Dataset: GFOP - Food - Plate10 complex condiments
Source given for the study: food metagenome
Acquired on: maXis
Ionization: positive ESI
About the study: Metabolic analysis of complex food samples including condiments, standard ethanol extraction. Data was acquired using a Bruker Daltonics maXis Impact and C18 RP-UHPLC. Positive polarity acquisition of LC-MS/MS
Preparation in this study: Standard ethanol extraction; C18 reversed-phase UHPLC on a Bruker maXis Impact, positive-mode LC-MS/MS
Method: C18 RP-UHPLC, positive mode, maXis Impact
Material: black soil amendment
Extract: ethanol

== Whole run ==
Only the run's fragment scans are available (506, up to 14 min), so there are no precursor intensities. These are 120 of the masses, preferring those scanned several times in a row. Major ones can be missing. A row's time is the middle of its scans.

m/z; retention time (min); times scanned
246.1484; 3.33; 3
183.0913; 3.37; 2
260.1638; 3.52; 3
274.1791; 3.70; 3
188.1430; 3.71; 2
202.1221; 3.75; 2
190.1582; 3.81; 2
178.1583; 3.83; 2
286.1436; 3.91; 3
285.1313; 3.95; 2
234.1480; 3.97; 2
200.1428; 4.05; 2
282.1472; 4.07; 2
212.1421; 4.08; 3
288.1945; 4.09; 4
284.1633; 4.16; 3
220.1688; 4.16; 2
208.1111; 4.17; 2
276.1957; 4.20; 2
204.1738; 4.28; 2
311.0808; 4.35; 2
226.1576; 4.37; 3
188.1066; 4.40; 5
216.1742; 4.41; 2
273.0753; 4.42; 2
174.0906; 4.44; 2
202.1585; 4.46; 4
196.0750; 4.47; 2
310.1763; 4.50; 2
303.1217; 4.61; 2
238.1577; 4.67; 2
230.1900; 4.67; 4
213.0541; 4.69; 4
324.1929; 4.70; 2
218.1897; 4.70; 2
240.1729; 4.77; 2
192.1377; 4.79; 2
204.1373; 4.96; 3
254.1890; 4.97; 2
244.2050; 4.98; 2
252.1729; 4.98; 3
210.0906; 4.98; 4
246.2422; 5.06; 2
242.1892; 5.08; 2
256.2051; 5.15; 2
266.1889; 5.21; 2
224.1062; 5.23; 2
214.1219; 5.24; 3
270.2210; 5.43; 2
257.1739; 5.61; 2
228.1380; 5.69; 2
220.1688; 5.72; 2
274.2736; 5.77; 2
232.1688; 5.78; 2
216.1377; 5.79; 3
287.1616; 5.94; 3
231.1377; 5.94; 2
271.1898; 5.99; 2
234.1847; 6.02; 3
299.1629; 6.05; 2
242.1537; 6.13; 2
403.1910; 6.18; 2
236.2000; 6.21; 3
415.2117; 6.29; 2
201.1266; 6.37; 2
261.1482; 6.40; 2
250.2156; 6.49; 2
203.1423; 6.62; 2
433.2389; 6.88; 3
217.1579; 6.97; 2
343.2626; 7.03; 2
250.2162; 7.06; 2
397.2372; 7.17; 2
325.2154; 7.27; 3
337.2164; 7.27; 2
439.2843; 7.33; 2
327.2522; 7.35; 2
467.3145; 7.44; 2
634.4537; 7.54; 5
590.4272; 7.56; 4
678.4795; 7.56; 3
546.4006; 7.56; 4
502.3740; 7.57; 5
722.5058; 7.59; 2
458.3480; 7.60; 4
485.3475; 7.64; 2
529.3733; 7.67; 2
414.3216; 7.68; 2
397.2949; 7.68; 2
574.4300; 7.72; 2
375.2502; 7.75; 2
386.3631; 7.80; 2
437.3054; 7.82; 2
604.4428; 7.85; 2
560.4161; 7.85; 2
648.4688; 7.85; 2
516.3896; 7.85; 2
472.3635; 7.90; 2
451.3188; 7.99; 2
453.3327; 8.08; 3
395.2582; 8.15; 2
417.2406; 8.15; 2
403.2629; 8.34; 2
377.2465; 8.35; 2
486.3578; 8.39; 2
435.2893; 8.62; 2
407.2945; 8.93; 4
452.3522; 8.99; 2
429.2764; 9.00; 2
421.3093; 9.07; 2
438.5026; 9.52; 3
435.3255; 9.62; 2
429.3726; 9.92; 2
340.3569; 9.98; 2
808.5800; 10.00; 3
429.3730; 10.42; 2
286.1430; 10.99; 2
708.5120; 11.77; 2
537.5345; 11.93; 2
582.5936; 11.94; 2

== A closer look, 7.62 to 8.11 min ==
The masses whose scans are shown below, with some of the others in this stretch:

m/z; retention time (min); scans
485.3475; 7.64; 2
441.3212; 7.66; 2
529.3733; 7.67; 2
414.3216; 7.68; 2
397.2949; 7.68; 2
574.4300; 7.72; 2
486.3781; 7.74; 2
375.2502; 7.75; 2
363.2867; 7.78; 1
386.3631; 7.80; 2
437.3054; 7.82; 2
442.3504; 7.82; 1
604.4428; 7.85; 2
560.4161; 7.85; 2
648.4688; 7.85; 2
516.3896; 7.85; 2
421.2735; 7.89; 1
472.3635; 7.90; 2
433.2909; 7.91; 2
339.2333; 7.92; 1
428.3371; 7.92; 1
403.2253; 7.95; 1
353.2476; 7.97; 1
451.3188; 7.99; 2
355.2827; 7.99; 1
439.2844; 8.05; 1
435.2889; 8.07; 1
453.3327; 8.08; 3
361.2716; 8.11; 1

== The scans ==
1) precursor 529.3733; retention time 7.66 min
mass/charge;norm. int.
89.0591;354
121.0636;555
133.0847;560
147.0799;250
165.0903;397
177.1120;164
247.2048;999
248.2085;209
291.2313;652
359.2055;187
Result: Tentatively CCCCCCCCCc1ccc(OCCOCCOCCOCCOCCOCCOCCO)cc1 or a related isomer (C29H52O8, [M+H]+). Confidence 0.50.
Structure candidates for C29H52O8 [M+H]+, most likely first:
CCCCCCCCCc1ccc(OCCOCCOCCOCCOCCOCCOCCO)cc1 (0.38)
CCCCCCC(C)(C)c1ccc(OCCOCCOCCOCCOCCOCCOCCO)cc1 (0.07)
CCCCCCCCCc1ccccc1OCCOCCOCCOCCOCCOCCOCCO (0.05)
not listed (0.50)
Fragment ions:
147.0799 = C10H11O+
165.0903 = C10H13O2+
247.2048 = C17H27O+
291.2313 = C19H31O2+
359.2055 = C18H31O7+

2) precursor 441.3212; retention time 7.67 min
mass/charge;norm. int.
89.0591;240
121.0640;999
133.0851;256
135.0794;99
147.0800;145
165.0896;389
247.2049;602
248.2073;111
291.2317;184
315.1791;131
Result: Tentatively CCCCCCCCCc1ccc(OCCOCCOCCOCCOCCO)cc1 or a related isomer (C25H44O6, [M+H]+). Confidence 0.52.
Structure candidates for C25H44O6 [M+H]+, most likely first:
CCCCCCCCCc1ccc(OCCOCCOCCOCCOCCO)cc1 (0.21)
CCCCCCC(C)(C)c1ccc(OCCOCCOCCOCCOCCO)cc1 (0.09)
CCC(C)CCC(CC)c1ccc(OCCOCCOCCOCCOCCO)cc1 (0.04)
not listed (0.66)
Fragment ions:
121.0640 = C8H9O+
135.0794 = C9H11O+
147.0800 = C10H11O+
247.2049 = C17H27O+
291.2317 = C19H31O2+
315.1791 = C16H27O6+

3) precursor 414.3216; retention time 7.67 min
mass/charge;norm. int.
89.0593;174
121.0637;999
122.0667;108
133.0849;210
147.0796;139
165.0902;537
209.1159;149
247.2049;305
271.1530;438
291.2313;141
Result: Likely formula C23H40O5 ([M+NH4]+, ion C23H44NO5+). Confidence 0.96.
Fragment ions:
121.0637 = C8H9O+
147.0796 = C10H11O+
165.0902 = C10H13O2+
209.1159 = C12H17O3+
271.1530 = C14H23O5+

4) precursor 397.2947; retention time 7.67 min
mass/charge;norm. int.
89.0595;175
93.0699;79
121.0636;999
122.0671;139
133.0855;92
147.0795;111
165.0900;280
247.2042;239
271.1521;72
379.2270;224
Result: Appears at about the same time as scan 3, and the two masses fit one molecule, C23H40O5, as [M+NH4]+ there and [M+H]+ here. The ion is then C23H41O5+.

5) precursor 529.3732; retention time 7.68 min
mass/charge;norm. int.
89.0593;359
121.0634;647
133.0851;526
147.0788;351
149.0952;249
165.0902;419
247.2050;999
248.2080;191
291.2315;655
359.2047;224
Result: Tentatively CCCCCCCCCc1ccc(OCCOCCOCCOCCOCCOCCOCCO)cc1 or a related isomer (C29H52O8, [M+H]+). Confidence 0.50.
Structure candidates for C29H52O8 [M+H]+, most likely first:
CCCCCCCCCc1ccc(OCCOCCOCCOCCOCCOCCOCCO)cc1 (0.38)
CCCCCCC(C)(C)c1ccc(OCCOCCOCCOCCOCCOCCOCCO)cc1 (0.07)
CCCCCCCCCc1ccccc1OCCOCCOCCOCCOCCOCCOCCO (0.05)
not listed (0.50)
Fragment ions:
149.0952 = C10H13O+
165.0902 = C10H13O2+
247.2050 = C17H27O+
291.2315 = C19H31O2+
359.2047 = C18H31O7+

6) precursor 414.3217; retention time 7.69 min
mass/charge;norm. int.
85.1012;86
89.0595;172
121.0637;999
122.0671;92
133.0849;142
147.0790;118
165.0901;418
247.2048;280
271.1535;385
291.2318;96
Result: Likely formula C23H40O5 ([M+NH4]+, ion C23H44NO5+). Confidence 0.96.
Fragment ions:
85.1012 = C6H13+
121.0637 = C8H9O+
165.0901 = C10H13O2+
271.1535 = C14H23O5+

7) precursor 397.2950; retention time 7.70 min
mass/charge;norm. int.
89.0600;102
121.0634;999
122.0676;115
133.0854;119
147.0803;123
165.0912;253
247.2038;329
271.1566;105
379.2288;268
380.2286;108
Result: Appears at about the same time as scan 3, and together they fit one molecule, C23H40O5, as [M+NH4]+ there and [M+H]+ here. That would make the ion C23H41O5+.

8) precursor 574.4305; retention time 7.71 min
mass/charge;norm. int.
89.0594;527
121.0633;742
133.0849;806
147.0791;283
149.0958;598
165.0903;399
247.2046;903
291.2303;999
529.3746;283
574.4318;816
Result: Tentative composition C31H60NO8+. Confidence 0.56.
Fragment ions:
149.0958 = C10H13O+
165.0903 = C10H13O2+
247.2046 = C17H27O+
291.2303 = C19H31O2+
529.3746 = C29H53O8+ (loss of C2H7N)
574.4318 = C31H60NO8+ (precursor)

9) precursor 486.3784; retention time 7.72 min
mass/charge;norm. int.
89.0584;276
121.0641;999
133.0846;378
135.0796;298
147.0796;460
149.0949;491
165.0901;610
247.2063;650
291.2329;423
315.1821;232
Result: Unassigned.

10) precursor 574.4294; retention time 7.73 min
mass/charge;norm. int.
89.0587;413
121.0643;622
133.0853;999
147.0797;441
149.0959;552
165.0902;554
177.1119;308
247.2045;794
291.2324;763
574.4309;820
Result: Tentative composition C31H60NO8+. Confidence 0.56.
Fragment ions:
121.0643 = C8H9O+
147.0797 = C10H11O+
149.0959 = C10H13O+
165.0902 = C10H13O2+
247.2045 = C17H27O+
291.2324 = C19H31O2+
574.4309 = C31H60NO8+ (precursor)

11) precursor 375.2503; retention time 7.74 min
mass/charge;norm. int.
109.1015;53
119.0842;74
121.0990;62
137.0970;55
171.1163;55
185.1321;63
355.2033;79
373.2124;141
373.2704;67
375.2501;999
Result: Ion formula C21H36NaO4+; adduct and structure open. This ion alone may not settle the call.

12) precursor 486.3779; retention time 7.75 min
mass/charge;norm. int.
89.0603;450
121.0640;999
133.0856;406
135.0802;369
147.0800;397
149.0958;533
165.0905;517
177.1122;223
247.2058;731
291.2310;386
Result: By mass alone: 89.0603 C4H9O2+. Commonly read as 89.0603 (polyethylene glycol unit), though other structures fit.

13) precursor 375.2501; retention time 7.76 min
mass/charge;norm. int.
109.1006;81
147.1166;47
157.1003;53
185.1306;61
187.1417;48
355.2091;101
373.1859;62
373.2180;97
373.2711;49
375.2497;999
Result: Ion formula C21H36NaO4+; adduct and structure open. This ion alone may not settle the call.

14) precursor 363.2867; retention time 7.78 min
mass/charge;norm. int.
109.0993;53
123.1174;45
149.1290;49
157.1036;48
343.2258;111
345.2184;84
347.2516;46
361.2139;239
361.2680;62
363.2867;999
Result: By mass alone: 123.1174 C9H15+.

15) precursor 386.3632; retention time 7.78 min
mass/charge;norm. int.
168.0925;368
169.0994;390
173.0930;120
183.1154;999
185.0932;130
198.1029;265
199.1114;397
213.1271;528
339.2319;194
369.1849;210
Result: Tentative composition C23H48NO3+.

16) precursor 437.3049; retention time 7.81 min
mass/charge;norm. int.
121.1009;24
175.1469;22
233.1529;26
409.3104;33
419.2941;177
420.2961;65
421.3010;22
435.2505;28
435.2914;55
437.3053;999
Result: Ion formula C29H41O3+; adduct and structure open. Confidence 0.95.
Fragment ions:
121.1009 = C9H13+
175.1469 = C13H19+
233.1529 = C15H21O2+
409.3104 = C28H41O2+ (loss of CO)
419.2941 = C29H39O2+ (loss of H2O)
437.3053 = C29H41O3+ (precursor)

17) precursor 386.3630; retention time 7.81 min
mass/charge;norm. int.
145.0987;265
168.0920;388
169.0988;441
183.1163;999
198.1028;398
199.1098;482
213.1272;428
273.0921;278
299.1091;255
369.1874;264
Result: Tentative composition C23H48NO3+. Some main peaks are unassigned, so the spectrum may be mixed.

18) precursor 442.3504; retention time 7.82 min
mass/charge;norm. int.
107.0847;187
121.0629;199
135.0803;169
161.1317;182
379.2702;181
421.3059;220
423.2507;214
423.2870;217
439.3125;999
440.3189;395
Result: By mass alone: 161.1317 C12H17+, 107.0847 C8H11+.

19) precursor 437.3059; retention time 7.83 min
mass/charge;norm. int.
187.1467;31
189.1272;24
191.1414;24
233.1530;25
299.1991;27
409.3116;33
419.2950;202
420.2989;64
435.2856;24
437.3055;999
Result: Ion formula C29H41O3+; adduct and structure open. Confidence 0.95.
Fragment ions:
189.1272 = C13H17O+
233.1530 = C15H21O2+
299.1991 = C20H27O2+
409.3116 = C28H41O2+ (loss of CO)
419.2950 = C29H39O2+ (loss of H2O)
437.3055 = C29H41O3+ (precursor)

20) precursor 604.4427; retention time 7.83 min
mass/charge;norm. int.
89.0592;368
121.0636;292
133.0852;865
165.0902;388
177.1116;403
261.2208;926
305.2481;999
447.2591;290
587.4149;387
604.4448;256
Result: Likely formula C32H58O9 ([M+NH4]+, ion C32H62NO9+). Confidence 0.90.
Structure candidates for C32H58O9 [M+NH4]+, most likely first:
CCCCCCCCCCc1ccc(OCCOCCOCCOCCOCCOCCOCCOCCO)cc1 (in silico) (0.07)
CCCCCCCC(C)(C)c1ccc(OCCOCCOCCOCCOCCOCCOCCOCCO)cc1 (in silico) (0.04)
not listed (0.89)
Fragment ions:
165.0902 = C10H13O2+
261.2208 = C18H29O+
305.2481 = C20H33O2+
447.2591 = C22H39O9+
587.4149 = C32H59O9+ (loss of NH3)
604.4448 = C32H62NO9+ (precursor)

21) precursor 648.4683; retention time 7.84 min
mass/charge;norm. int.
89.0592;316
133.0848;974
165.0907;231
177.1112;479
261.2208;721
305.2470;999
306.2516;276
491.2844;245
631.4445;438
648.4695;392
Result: Likely formula C34H62O10 ([M+NH4]+, ion C34H66NO10+). Confidence 0.99.
Fragment ions:
165.0907 = C10H13O2+
261.2208 = C18H29O+
305.2470 = C20H33O2+
491.2844 = C24H43O10+
631.4445 = C34H63O10+ (loss of NH3)
648.4695 = C34H66NO10+ (precursor)

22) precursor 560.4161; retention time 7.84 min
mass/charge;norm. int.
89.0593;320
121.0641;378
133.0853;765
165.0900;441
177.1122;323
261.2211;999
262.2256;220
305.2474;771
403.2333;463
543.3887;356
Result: Likely formula C30H54O8 ([M+NH4]+, ion C30H58NO8+). Confidence 0.94.
Structure candidates for C30H54O8 [M+NH4]+, most likely first:
CCCCCCCCCCc1ccc(OCCOCCOCCOCCOCCOCCOCCO)cc1 (in silico) (0.12)
not listed (0.88)
Fragment ions:
121.0641 = C8H9O+
165.0900 = C10H13O2+
261.2211 = C18H29O+
305.2474 = C20H33O2+
403.2333 = C20H35O8+
543.3887 = C30H55O8+ (loss of NH3)

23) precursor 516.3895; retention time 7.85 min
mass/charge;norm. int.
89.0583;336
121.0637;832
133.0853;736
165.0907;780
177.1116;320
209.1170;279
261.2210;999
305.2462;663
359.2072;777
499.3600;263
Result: Likely formula C28H50O7 ([M+NH4]+, ion C28H54NO7+). Confidence 0.95.
Structure candidates for C28H50O7 [M+NH4]+, most likely first:
CCCCCCCCCCc1ccc(OCCOCCOCCOCCOCCOCCO)cc1 (0.41)
CCCCCCCC(C)(C)c1ccc(OCCOCCOCCOCCOCCOCCO)cc1 (in silico) (0.05)
not listed (0.54)
Fragment ions:
121.0637 = C8H9O+
165.0907 = C10H13O2+
209.1170 = C12H17O3+
261.2210 = C18H29O+
359.2072 = C18H31O7+
499.3600 = C28H51O7+ (loss of NH3)

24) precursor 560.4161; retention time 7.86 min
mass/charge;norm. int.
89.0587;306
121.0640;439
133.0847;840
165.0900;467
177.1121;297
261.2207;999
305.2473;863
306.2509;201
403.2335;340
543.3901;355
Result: Likely formula C30H54O8 ([M+NH4]+, ion C30H58NO8+). Confidence 0.94.
Structure candidates for C30H54O8 [M+NH4]+, most likely first:
CCCCCCCCCCc1ccc(OCCOCCOCCOCCOCCOCCOCCO)cc1 (in silico) (0.12)
not listed (0.88)
Fragment ions:
121.0640 = C8H9O+
165.0900 = C10H13O2+
261.2207 = C18H29O+
305.2473 = C20H33O2+
403.2335 = C20H35O8+
543.3901 = C30H55O8+ (loss of NH3)

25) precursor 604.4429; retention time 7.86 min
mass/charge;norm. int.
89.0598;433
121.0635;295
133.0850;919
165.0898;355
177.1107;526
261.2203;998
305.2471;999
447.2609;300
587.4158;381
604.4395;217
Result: Likely formula C32H58O9 ([M+NH4]+, ion C32H62NO9+). Confidence 0.90.
Structure candidates for C32H58O9 [M+NH4]+, most likely first:
CCCCCCCCCCc1ccc(OCCOCCOCCOCCOCCOCCOCCOCCO)cc1 (in silico) (0.07)
CCCCCCCC(C)(C)c1ccc(OCCOCCOCCOCCOCCOCCOCCOCCO)cc1 (in silico) (0.04)
not listed (0.89)
Fragment ions:
165.0898 = C10H13O2+
261.2203 = C18H29O+
305.2471 = C20H33O2+
447.2609 = C22H39O9+
587.4158 = C32H59O9+ (loss of NH3)
604.4395 = C32H62NO9+ (precursor)

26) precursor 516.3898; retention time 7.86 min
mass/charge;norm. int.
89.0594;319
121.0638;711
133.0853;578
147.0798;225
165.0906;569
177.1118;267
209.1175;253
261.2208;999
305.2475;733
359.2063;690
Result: Tentatively CCCCCCCCCCc1ccc(OCCOCCOCCOCCOCCOCCO)cc1 or a related isomer (C28H50O7, [M+NH4]+). Confidence 0.52.
Structure candidates for C28H50O7 [M+NH4]+, most likely first:
CCCCCCCCCCc1ccc(OCCOCCOCCOCCOCCOCCO)cc1 (0.30)
CCCCCCCC(C)(C)c1ccc(OCCOCCOCCOCCOCCOCCO)cc1 (in silico) (0.03)
not listed (0.67)
Fragment ions:
121.0638 = C8H9O+
147.0798 = C10H11O+
165.0906 = C10H13O2+
209.1175 = C12H17O3+
261.2208 = C18H29O+
359.2063 = C18H31O7+

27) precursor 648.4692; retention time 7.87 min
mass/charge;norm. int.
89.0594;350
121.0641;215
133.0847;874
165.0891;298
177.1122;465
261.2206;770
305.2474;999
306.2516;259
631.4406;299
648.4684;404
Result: Likely formula C34H62O10 ([M+NH4]+, ion C34H66NO10+). Confidence 0.99.
Fragment ions:
121.0641 = C8H9O+
261.2206 = C18H29O+
305.2474 = C20H33O2+
631.4406 = C34H63O10+ (loss of NH3)
648.4684 = C34H66NO10+ (precursor)

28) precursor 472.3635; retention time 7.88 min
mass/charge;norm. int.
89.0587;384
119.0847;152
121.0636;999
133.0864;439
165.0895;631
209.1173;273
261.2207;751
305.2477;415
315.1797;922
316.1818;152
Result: By mass alone: 133.0864 C6H13O3+, 119.0847 C9H11+, 89.0587 C4H9O2+. Commonly read as 133.0864 (polyethylene glycol unit), 89.0587 (polyethylene glycol unit), though other structures fit.

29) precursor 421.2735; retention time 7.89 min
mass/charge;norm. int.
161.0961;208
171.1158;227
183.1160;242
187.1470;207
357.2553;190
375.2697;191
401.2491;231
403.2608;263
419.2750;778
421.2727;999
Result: Tentative composition C28H37O3+. Confidence 0.84.
Structure candidates for C28H36O3 [M+H]+, most likely first:
Penijanthoid B, CC(=CC1OC(=O)C(C)C1C)C1CCC2=C3C=CC4=CC(=O)CCC4(C)C3CCC21C (0.14)
not listed (0.86)
Fragment ions:
161.0961 = C11H13O+
171.1158 = C13H15+
183.1160 = C14H15+
187.1470 = C14H19+
357.2553 = C27H33+ (loss of CH2O2 + H2O)
375.2697 = C27H35O+ (loss of CH2O2)
403.2608 = C28H35O2+ (loss of H2O)
421.2727 = C28H37O3+ (precursor)

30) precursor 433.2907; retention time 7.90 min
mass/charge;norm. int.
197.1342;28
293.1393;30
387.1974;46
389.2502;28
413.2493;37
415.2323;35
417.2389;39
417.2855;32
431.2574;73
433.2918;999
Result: No annotation.

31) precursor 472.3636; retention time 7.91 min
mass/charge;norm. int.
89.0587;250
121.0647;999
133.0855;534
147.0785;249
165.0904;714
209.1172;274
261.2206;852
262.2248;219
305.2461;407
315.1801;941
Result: Tentative composition C26H50NO6+. The call may need more than this one scan. Confidence 0.60.
Fragment ions:
121.0647 = C8H9O+
165.0904 = C10H13O2+
209.1172 = C12H17O3+
315.1801 = C16H27O6+

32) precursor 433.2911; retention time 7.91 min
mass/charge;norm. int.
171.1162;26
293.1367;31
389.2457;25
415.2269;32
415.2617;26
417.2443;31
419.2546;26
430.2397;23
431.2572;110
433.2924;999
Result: By mass alone: 171.1162 C13H15+.

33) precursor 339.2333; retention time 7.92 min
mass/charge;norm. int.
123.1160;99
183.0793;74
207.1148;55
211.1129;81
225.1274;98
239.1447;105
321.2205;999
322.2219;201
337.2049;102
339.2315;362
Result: Tentative composition C23H31O2+. Confidence 0.58.
Fragment ions:
123.1160 = C9H15+
183.0793 = C13H11O+
225.1274 = C16H17O+
321.2205 = C23H29O+ (loss of H2O)
339.2315 = C23H31O2+ (precursor)

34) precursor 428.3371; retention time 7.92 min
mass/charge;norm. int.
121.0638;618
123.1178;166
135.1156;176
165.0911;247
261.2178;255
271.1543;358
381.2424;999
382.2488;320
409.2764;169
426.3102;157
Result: No confident match or formula.

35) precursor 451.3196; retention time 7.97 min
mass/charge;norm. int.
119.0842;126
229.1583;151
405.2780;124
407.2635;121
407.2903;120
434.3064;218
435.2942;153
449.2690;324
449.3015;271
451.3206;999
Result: Tentative composition C30H43O3+. This ion alone may not settle the call.

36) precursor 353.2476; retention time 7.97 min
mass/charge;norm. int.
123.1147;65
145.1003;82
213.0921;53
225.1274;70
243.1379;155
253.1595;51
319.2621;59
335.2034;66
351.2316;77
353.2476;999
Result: Tentative composition C24H33O2+.

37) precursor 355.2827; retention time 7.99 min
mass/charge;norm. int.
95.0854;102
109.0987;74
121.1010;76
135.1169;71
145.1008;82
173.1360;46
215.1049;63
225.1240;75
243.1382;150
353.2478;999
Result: By mass alone: 145.1008 C11H13+, 135.1169 C10H15+, 121.1010 C9H13+, 95.0854 C7H11+.

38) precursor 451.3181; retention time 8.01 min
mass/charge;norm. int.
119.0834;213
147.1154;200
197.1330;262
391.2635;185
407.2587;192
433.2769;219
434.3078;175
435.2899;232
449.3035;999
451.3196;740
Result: Ranked ion formulas (unconfirmed): C30H43O3+, score 0.09.

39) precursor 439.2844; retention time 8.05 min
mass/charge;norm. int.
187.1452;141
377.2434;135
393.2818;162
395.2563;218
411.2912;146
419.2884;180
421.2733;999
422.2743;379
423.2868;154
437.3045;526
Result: Tentative composition C28H39O4+.

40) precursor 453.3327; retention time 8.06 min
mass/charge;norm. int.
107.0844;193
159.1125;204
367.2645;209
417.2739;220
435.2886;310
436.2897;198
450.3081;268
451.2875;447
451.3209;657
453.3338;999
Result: No annotation.

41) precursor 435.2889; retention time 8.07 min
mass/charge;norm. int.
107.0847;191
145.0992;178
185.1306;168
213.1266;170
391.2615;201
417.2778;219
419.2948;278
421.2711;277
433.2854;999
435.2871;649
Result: Mass differences fit H2O to 417.2778. By mass alone: 107.0847 C8H11+.

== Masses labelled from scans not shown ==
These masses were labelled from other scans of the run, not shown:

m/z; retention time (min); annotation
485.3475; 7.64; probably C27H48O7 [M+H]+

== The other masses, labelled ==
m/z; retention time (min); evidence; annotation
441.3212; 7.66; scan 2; tentatively CCCCCCCCCc1ccc(OCCOCCOCCOCCOCCO)cc1 or an isomer, C25H44O6 [M+H]+, usually a lab contaminant
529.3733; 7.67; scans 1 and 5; tentatively CCCCCCCCCc1ccc(OCCOCCOCCOCCOCCOCCOCCO)cc1 or an isomer, C29H52O8 [M+H]+, usually a lab contaminant
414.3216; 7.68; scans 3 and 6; probably C23H40O5 [M+NH4]+, in a PEG-type series, so probably a contaminant
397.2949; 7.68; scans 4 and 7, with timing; probably [M+H]+ of the molecule that gives 414.3216 (C23H40O5), in a PEG-type series, so probably a contaminant
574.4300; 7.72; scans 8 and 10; tentatively C31H60NO8+
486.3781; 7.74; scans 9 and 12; unknown
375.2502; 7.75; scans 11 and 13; probably C21H36NaO4+
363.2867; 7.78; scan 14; unknown
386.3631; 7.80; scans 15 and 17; tentatively C23H48NO3+
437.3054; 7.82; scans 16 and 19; C29H41O3+
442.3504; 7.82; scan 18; unknown
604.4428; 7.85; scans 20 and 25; probably C32H58O9 [M+NH4]+, in a PEG-type series, so probably a contaminant
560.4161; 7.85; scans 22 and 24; probably C30H54O8 [M+NH4]+, in a PEG-type series, so probably a contaminant
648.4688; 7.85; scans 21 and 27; probably C34H62O10 [M+NH4]+, in a PEG-type series, so probably a contaminant
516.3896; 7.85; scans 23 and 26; tentatively CCCCCCCCCCc1ccc(OCCOCCOCCOCCOCCOCCO)cc1 or an isomer, C28H50O7 [M+NH4]+, usually a lab contaminant
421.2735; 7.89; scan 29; tentatively C28H37O3+
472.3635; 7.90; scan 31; tentatively C26H50NO6+, in a PEG-type series, so probably a contaminant
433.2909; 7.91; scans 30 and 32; unknown
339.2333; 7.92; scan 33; tentatively C23H31O2+
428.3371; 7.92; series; probably an ethoxylated polymer, one of a series with steps of C2H4O
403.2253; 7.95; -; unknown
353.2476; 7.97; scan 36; tentatively C24H33O2+
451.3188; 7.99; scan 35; tentatively C30H43O3+
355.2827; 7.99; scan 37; unknown
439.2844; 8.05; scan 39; tentatively C28H39O4+
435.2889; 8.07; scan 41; unknown
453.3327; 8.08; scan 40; unknown
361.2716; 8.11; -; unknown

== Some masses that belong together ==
- At 7.68 min, 2 masses probably come from one molecule, C23H40O5, in a PEG-type series, so probably a contaminant: 414.3216 [M+NH4]+ and 397.2949 [M+H]+.